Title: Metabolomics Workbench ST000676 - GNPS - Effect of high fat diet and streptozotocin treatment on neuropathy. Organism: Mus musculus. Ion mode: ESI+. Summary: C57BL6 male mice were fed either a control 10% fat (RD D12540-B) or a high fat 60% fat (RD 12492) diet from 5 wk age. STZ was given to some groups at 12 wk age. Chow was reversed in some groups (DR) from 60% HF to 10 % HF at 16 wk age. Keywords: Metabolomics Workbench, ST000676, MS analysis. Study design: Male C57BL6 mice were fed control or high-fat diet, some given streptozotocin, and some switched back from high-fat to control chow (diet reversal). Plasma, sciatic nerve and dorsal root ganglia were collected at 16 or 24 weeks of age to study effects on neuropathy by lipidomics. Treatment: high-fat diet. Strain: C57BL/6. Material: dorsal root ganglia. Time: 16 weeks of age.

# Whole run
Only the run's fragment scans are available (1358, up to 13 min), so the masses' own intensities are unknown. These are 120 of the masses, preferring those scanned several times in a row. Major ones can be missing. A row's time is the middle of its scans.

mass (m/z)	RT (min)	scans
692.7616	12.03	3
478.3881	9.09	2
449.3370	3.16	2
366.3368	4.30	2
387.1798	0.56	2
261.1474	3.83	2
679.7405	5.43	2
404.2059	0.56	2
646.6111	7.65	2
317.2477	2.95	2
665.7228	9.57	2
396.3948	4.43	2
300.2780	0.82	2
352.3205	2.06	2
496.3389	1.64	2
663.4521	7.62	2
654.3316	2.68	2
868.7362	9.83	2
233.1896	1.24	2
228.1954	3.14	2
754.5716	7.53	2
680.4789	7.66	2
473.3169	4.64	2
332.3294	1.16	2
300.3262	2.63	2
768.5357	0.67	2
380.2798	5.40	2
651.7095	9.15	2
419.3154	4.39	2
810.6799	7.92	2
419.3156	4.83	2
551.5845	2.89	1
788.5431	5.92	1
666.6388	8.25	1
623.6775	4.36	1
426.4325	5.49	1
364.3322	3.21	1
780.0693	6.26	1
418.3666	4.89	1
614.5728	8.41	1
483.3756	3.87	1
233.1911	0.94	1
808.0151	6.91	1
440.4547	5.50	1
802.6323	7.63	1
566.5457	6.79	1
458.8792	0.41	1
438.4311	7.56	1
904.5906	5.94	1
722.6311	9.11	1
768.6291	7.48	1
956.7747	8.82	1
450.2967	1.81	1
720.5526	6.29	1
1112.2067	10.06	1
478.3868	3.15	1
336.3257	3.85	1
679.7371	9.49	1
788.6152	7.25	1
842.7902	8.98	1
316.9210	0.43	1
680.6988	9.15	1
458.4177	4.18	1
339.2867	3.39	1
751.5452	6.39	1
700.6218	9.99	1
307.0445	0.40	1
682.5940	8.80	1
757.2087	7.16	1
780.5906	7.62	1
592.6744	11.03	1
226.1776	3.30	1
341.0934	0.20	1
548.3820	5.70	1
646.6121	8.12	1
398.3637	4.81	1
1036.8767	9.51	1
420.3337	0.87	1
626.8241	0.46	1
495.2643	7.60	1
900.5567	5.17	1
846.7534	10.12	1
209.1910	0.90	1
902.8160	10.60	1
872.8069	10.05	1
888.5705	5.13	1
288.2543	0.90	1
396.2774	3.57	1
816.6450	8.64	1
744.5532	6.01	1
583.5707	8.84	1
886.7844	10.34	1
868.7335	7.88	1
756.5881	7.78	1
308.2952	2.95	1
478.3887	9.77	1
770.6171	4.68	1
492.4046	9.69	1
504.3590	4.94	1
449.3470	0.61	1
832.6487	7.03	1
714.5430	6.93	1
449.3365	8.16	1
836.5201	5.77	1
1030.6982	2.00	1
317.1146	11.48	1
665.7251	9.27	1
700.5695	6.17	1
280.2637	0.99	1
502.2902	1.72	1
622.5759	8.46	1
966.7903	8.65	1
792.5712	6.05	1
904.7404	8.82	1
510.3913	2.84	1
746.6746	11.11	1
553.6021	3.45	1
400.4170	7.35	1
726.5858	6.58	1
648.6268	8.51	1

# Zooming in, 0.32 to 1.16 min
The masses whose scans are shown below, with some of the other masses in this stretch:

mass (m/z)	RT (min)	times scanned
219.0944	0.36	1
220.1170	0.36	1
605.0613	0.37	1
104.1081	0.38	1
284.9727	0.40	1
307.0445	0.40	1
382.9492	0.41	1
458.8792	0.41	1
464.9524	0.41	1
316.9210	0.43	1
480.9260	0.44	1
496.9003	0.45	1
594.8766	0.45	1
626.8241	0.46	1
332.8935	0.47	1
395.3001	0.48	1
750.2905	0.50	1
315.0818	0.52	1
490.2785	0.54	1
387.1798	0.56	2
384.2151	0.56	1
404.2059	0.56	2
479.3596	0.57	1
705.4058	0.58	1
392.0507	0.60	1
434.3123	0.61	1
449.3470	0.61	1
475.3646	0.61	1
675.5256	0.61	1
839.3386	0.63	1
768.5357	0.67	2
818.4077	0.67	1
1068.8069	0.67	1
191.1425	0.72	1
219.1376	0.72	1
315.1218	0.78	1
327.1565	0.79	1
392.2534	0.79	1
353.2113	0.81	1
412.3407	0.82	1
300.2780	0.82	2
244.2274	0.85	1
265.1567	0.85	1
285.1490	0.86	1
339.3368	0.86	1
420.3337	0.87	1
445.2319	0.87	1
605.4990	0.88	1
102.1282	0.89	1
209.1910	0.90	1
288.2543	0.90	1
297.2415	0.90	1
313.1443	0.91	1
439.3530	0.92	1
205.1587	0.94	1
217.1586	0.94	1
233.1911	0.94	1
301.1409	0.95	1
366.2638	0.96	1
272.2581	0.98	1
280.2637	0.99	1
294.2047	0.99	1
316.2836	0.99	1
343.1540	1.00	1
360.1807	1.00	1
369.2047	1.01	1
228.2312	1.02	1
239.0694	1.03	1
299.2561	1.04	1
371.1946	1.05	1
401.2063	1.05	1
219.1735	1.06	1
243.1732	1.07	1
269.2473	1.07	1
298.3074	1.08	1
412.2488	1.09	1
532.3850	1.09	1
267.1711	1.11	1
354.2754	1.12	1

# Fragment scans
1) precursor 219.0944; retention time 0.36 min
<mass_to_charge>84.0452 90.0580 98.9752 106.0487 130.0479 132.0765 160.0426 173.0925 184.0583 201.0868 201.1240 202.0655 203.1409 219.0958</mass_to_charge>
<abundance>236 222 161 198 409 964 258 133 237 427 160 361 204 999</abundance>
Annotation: Losses from the precursor: H2O + NH3 to 184.0583. By mass alone: 106.0487 C3H8NO3+.

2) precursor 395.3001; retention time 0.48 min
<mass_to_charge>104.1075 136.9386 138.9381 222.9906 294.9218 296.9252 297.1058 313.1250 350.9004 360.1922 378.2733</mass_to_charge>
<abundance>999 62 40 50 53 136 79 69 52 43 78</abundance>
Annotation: By mass alone: 104.1075 C5H14NO+. Often a marker: 104.1075 (choline); isomers are possible. Formula candidates: C21H39N4O3+, score 0.48.

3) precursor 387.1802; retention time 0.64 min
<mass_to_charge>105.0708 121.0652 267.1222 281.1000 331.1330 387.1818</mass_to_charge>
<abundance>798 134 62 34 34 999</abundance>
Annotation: Likely formula C22H26O6 ([M+H]+, ion C22H27O6+).
Peak formulas, by exact mass:
  105.0708 C8H9+
  121.0652 C8H9O+
  267.1222 C14H19O5+
  281.1000 C14H17O6+
  387.1818 precursor
Possible structures for C22H26O6 [M+H]+ (probability):
  Cc1ccc(C2OC3COC(c4ccc(C)cc4)OC3C(C(O)CO)O2)cc1, p=0.51
  Cc1ccc(C2OCC(C(O)C(O)C3COC(c4ccc(C)cc4)O3)O2)cc1, p=0.05
  none of these, p=0.44

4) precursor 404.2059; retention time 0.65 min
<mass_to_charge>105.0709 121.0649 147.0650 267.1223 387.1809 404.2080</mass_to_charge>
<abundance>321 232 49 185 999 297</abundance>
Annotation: Elutes with scan 3, and together they fit one molecule, C22H26O6, as [M+H]+ there and [M+NH4]+ here. So this ion is probably C22H30NO6+.
Peak formulas, by exact mass:
  105.0709 C8H9+
  121.0649 C8H9O+
  147.0650 C6H11O4+
  267.1223 C14H19O5+
  387.1809 C22H27O6+
  404.2080 precursor
Possible structures for C22H26O6 [M+NH4]+ (probability):
  Cc1ccc(C2OC3COC(c4ccc(C)cc4)OC3C(C(O)CO)O2)cc1, p=0.47
  Cc1cccc(C2OC3COC(c4cccc(C)c4)OC3C(C(O)CO)O2)c1, p=0.06
  Cc1ccccc1C1OC2COC(c3ccccc3C)OC2C(C(O)CO)O1, p=0.05
  Cc1ccc(C2OCC(C3OC(c4ccc(C)cc4)OC3C(O)CO)O2)cc1, p=0.04
  none of these, p=0.38

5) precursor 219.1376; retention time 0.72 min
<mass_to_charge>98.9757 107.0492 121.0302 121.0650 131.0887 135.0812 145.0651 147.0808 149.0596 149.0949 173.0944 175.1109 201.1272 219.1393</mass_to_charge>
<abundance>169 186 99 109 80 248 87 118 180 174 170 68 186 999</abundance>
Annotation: Likely formula C14H18O2 ([M+H]+, ion C14H19O2+).
Peak formulas, by exact mass:
  107.0492 C7H7O+
  121.0650 C8H9O+
  135.0812 C9H11O+
  145.0651 C10H9O+
  147.0808 C10H11O+
  149.0596 C9H9O2+
  149.0949 C10H13O+
  175.1109 C12H15O+
  201.1272 C14H17O+
  219.1393 precursor

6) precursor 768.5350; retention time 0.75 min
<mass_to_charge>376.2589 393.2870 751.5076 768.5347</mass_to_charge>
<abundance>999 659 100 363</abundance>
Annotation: Ion formula probably C42H70N7O6+. Another ion of the same compound would help confirm this.
Peak formulas, by exact mass:
  376.2589 C21H34N3O3+
  751.5076 C42H67N6O6+
  768.5347 precursor

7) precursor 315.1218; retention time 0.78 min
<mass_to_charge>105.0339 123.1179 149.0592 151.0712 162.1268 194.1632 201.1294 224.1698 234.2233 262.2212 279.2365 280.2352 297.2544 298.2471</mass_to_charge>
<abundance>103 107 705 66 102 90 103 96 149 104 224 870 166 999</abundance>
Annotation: Composition C18H19O5+; not identified further. A better scan would help confirm this.

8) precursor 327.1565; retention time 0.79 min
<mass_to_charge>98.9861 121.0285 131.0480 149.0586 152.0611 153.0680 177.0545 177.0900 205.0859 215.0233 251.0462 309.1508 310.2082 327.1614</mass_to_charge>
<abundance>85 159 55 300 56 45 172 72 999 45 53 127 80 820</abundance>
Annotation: Formula candidates: C13H28O7P+, score 0.40.

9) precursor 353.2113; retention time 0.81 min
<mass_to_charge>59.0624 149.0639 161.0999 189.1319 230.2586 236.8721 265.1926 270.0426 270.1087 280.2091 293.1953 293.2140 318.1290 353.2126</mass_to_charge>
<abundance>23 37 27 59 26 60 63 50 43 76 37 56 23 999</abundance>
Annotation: Ion formula probably C23H29O3+. A better scan would help confirm this.

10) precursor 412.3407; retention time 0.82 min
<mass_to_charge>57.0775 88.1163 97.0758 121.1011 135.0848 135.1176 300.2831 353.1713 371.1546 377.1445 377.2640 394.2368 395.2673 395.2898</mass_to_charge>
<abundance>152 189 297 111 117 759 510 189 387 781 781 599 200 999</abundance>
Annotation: By mass alone: 135.1176 C10H15+, 121.1011 C9H13+, 97.0758 C5H9N2+.

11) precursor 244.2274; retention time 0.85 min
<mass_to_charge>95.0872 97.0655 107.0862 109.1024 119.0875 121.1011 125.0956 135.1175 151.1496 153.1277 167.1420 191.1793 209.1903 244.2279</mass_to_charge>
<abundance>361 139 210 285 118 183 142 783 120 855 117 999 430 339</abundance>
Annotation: Ion formula probably C14H30NO2+. A better scan would help confirm this.

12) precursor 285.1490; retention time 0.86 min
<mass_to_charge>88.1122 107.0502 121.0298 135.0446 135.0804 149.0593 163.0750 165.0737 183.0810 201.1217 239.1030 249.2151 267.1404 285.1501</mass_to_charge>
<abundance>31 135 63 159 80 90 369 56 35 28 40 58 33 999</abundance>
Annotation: Likely formula C18H20O3 ([M+H]+, ion C18H21O3+). A better scan would help confirm this.
Peak formulas, by exact mass:
  107.0502 C7H7O+
  135.0446 C8H7O2+
  135.0804 C9H11O+
  149.0593 C9H9O2+
  163.0750 C10H11O2+
  183.0810 C13H11O+
  285.1501 precursor

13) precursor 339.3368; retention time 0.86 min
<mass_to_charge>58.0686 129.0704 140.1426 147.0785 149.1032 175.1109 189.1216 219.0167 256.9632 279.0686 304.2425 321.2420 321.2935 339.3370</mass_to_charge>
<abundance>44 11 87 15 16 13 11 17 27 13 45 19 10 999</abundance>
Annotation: By mass alone: 140.1426 C9H18N+, 129.0704 C10H9+.

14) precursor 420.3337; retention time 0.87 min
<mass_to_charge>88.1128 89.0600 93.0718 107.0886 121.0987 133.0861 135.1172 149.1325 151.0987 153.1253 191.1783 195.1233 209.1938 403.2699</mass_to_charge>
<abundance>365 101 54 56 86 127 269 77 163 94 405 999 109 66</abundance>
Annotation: Ion formula probably C22H46NO6+.
Peak formulas, by exact mass:
  135.1172 C10H15+
  149.1325 C11H17+
  151.0987 C9H13NO+•
  191.1783 C14H23+
  195.1233 C8H19O5+

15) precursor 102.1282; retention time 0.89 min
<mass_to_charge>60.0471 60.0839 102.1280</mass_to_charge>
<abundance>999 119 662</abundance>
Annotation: Ion formula probably C6H16N+.

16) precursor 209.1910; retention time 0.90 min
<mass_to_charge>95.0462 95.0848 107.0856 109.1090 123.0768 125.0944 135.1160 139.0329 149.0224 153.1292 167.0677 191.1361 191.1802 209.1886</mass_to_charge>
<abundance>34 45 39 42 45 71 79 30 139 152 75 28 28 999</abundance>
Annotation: Composition C14H25O+; not identified further. A better scan would help confirm this.

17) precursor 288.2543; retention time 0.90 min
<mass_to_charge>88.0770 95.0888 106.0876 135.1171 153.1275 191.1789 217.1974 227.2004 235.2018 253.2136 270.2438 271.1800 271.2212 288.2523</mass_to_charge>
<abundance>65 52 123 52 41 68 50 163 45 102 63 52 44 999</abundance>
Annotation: Composition C16H34NO3+; not identified further. A better scan would help confirm this.

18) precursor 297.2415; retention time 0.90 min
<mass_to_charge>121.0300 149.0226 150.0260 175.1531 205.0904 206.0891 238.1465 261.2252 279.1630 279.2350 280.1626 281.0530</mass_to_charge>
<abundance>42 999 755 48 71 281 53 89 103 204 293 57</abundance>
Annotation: Ion formula probably C18H33O3+. Another ion of the same compound would help confirm this.

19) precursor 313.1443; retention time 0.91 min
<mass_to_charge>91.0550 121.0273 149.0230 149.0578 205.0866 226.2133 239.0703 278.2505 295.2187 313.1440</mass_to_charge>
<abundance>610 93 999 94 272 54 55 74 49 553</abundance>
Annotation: [M+H]+ of C19H20O4; a weak lead is Benzyl butyl phthalate, CCCCOC(=O)c1ccccc1C(=O)OCc1ccccc1 or something close to it. Likely class: Benzene and substituted derivatives.
Peak formulas, by exact mass:
  91.0550 C7H7+
  121.0273 C7H5O2+
  149.0230 C8H5O3+
  205.0866 C12H13O3+
  239.0703 C15H11O3+
  313.1440 precursor

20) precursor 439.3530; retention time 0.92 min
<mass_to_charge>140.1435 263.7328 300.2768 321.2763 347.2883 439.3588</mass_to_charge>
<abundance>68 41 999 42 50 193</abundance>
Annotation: By mass alone: 140.1435 C9H18N+. Formula candidates: C25H47N2O4+, score 0.48.

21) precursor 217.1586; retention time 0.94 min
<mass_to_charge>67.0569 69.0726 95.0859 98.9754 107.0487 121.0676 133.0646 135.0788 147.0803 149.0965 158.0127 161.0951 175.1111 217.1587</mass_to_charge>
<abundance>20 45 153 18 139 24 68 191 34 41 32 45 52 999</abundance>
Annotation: Composition C15H21O+; not identified further. May be an in-source fragment.
Peak formulas, by exact mass:
  95.0859 C7H11+
  107.0487 C7H7O+
  133.0646 C9H9O+
  147.0803 C10H11O+
  149.0965 C10H13O+
  161.0951 C11H13O+
  175.1111 C12H15O+
  217.1587 precursor

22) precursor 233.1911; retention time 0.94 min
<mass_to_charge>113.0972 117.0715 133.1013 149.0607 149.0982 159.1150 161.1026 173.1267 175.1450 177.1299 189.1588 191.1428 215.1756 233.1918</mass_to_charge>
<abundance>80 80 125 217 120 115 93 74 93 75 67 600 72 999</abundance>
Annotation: By mass alone: 133.1013 C10H13+.

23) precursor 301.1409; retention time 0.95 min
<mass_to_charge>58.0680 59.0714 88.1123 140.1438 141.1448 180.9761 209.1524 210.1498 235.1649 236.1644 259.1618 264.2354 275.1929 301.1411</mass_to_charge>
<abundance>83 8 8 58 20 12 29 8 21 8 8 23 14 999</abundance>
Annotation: By mass alone: 140.1438 C9H18N+, 88.1123 C5H14N+.

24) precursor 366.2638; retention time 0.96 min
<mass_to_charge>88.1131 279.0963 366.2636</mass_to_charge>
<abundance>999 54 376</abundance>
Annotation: Ion formula probably C21H36NO4+.
Peak formulas, by exact mass:
  88.1131 C5H14N+
  366.2636 precursor
Possible structures for C21H32O4 [M+NH4]+ (probability):
  CC(=O)C1(O)CCC2C3CCC4CC(O)CCC4(C)C3C(=O)CC21C, p=0.11
  none of these, p=0.89

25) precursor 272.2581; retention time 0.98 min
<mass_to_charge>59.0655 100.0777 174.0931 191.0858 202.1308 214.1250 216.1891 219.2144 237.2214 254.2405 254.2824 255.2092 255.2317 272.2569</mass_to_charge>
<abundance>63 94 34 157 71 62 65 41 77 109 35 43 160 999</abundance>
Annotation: Composition C16H34NO2+; not identified further.

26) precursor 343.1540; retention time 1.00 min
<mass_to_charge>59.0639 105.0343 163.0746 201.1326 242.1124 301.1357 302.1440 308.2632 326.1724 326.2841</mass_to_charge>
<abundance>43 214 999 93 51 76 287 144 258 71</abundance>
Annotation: [M+H]+ of C20H22O5; probably Di(propylene glycol) dibenzoate, CC(COCC(C)OC(=O)c1ccccc1)OC(=O)c1ccccc1 or a near isomer. A better scan would help confirm this.
Peak formulas, by exact mass:
  105.0343 C7H5O+
  163.0746 C10H11O2+
Possible structures for C20H22O5 [M+H]+ (probability):
  Di(propylene glycol) dibenzoate, CC(COCC(C)OC(=O)c1ccccc1)OC(=O)c1ccccc1, p=0.43
  3-(3-benzoyloxypropoxy)propyl benzoate, O=C(OCCCOCCCOC(=O)c1ccccc1)c1ccccc1, p=0.04
  2-(2-benzoyloxypropoxy)propyl benzoate, CC(COC(=O)c1ccccc1)OCC(C)OC(=O)c1ccccc1, p=0.03
  none of these, p=0.50

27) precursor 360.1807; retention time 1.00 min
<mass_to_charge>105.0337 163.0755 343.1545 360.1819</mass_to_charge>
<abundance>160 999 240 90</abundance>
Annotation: Appears at about the same time as scan 26, and together they fit one molecule, C20H22O5, as [M+H]+ there and [M+NH4]+ here. [M+NH4]+ of C20H22O5; a weak lead is Di(propylene glycol) dibenzoate, CC(COCC(C)OC(=O)c1ccccc1)OC(=O)c1ccccc1 or something close to it.
Peak formulas, by exact mass:
  105.0337 C7H5O+
  163.0755 C10H11O2+
  343.1545 C20H23O5+
  360.1819 precursor
Possible structures for C20H22O5 [M+NH4]+ (probability):
  Di(propylene glycol) dibenzoate, CC(COCC(C)OC(=O)c1ccccc1)OC(=O)c1ccccc1, p=0.40
  3-(3-benzoyloxypropoxy)propyl benzoate, O=C(OCCCOCCCOC(=O)c1ccccc1)c1ccccc1, p=0.08
  2-(2-benzoyloxypropoxy)propyl benzoate, CC(COC(=O)c1ccccc1)OCC(C)OC(=O)c1ccccc1, p=0.04
  2-(1-benzoyloxypropan-2-yloxy)propyl benzoate, CC(COC(=O)c1ccccc1)OC(C)COC(=O)c1ccccc1, p=0.03
  none of these, p=0.45

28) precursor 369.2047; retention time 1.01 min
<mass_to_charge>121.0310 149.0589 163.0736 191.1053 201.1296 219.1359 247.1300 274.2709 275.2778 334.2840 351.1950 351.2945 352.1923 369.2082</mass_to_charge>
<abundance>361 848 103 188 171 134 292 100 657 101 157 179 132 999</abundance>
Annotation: Ion formula probably C23H29O4+. A better scan would help confirm this.

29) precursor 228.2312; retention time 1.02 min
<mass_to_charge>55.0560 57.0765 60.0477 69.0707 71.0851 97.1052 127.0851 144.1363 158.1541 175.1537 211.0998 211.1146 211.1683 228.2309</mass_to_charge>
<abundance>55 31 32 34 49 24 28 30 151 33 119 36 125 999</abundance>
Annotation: Ion formula probably C14H30NO+.

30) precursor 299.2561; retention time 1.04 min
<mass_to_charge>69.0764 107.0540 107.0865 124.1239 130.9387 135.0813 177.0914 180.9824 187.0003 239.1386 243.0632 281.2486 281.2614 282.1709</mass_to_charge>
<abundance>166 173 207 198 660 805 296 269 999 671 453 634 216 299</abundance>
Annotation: Composition C18H35O3+; not identified further. A better scan would help confirm this.

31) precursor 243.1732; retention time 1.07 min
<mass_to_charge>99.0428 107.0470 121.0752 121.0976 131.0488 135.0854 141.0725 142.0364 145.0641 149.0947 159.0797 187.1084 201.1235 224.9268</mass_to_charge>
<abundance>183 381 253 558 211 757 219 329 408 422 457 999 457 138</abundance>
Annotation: No annotation.

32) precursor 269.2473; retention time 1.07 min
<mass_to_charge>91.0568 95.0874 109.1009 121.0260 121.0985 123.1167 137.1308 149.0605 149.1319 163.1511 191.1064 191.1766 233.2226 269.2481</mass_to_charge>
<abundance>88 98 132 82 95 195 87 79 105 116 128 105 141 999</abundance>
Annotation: Ion formula probably C17H33O2+.

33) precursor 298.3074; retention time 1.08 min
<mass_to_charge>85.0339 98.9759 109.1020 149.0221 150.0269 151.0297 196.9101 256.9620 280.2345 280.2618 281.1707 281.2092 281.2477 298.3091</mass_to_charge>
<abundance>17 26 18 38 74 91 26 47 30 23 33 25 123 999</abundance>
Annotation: Ion formula probably C19H40NO+. A better scan would help confirm this.

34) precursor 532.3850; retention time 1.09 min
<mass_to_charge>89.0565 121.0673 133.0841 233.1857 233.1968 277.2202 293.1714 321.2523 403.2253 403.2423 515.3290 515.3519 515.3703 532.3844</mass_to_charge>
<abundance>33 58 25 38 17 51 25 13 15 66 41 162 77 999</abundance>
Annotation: Ion formula probably C28H54NO8+. A better scan would help confirm this.

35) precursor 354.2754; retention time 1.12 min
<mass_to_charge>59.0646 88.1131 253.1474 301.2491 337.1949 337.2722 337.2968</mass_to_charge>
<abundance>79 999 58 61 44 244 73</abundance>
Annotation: By mass alone: 88.1131 C5H14N+. Formula candidates: C19H36N3O3+, score 0.08.

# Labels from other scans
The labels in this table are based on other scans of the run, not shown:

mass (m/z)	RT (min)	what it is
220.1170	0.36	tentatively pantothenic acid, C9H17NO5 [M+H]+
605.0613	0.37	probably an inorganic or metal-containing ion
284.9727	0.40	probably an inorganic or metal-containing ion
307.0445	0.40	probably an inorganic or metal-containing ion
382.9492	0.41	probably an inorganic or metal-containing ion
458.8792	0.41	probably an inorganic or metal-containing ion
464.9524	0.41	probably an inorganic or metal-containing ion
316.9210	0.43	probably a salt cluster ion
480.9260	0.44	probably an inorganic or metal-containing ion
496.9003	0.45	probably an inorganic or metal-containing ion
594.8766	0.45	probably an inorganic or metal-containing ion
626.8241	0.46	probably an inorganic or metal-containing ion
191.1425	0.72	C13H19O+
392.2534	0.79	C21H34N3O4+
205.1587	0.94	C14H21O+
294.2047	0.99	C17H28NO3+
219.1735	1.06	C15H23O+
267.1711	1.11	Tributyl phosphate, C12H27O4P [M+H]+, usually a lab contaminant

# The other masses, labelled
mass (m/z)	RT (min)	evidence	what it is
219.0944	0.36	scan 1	unknown
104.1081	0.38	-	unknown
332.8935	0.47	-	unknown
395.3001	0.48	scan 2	unknown
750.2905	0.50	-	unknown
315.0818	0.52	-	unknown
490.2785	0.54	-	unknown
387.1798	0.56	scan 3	probably C22H26O6 [M+H]+
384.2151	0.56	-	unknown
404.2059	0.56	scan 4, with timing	probably [M+NH4]+ of the molecule that gives 387.1798 (C22H26O6)
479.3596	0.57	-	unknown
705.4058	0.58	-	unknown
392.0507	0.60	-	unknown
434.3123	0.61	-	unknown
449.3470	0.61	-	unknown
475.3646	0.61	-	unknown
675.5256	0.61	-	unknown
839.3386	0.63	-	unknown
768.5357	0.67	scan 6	tentatively C42H70N7O6+
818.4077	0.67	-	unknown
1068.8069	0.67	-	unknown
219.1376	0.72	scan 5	probably C14H18O2 [M+H]+
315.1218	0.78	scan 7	probably C18H19O5+
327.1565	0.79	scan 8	unknown
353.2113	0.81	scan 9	tentatively C23H29O3+
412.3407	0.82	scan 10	unknown
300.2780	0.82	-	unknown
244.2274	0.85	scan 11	tentatively C14H30NO2+
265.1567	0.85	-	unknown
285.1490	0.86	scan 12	probably C18H20O3 [M+H]+
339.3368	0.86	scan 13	unknown
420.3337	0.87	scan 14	tentatively C22H46NO6+
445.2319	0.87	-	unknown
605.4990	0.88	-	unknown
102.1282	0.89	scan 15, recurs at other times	tentatively C6H16N+ (perhaps background, or a peak's tail)
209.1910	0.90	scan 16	probably C14H25O+
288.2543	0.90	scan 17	probably C16H34NO3+
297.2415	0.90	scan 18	tentatively C18H33O3+
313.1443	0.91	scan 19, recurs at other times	tentatively Benzyl butyl phthalate or an isomer, C19H20O4 [M+H]+, usually a lab contaminant (perhaps background, or a peak's tail)
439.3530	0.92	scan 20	unknown
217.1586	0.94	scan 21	C15H21O+
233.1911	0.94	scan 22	unknown
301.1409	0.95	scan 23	unknown
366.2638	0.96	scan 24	tentatively C21H36NO4+
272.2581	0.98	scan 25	probably C16H34NO2+
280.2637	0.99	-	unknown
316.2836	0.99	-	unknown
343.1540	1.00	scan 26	likely Di(propylene glycol) dibenzoate or an isomer, C20H22O5 [M+H]+, usually a lab contaminant
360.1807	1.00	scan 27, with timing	probably [M+NH4]+ of the molecule that gives 343.1540 (likely Di(propylene glycol) dibenzoate or an isomer), usually a lab contaminant
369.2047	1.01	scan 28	tentatively C23H29O4+
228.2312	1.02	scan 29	tentatively C14H30NO+
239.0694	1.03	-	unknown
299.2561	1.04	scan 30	probably C18H35O3+
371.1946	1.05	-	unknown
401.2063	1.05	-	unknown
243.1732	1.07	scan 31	unknown
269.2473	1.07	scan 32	tentatively C17H33O2+
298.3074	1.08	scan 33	tentatively C19H40NO+
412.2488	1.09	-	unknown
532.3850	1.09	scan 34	tentatively C28H54NO8+
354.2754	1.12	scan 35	unknown

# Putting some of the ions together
- At 0.56 min, 2 masses probably come from one molecule, C22H26O6: 387.1798 [M+H]+ and 404.2059 [M+NH4]+.
- At 1.00 min, 2 masses probably come from one molecule, likely Di(propylene glycol) dibenzoate or an isomer (C20H22O5), usually a lab contaminant: 343.1540 [M+H]+ and 360.1807 [M+NH4]+.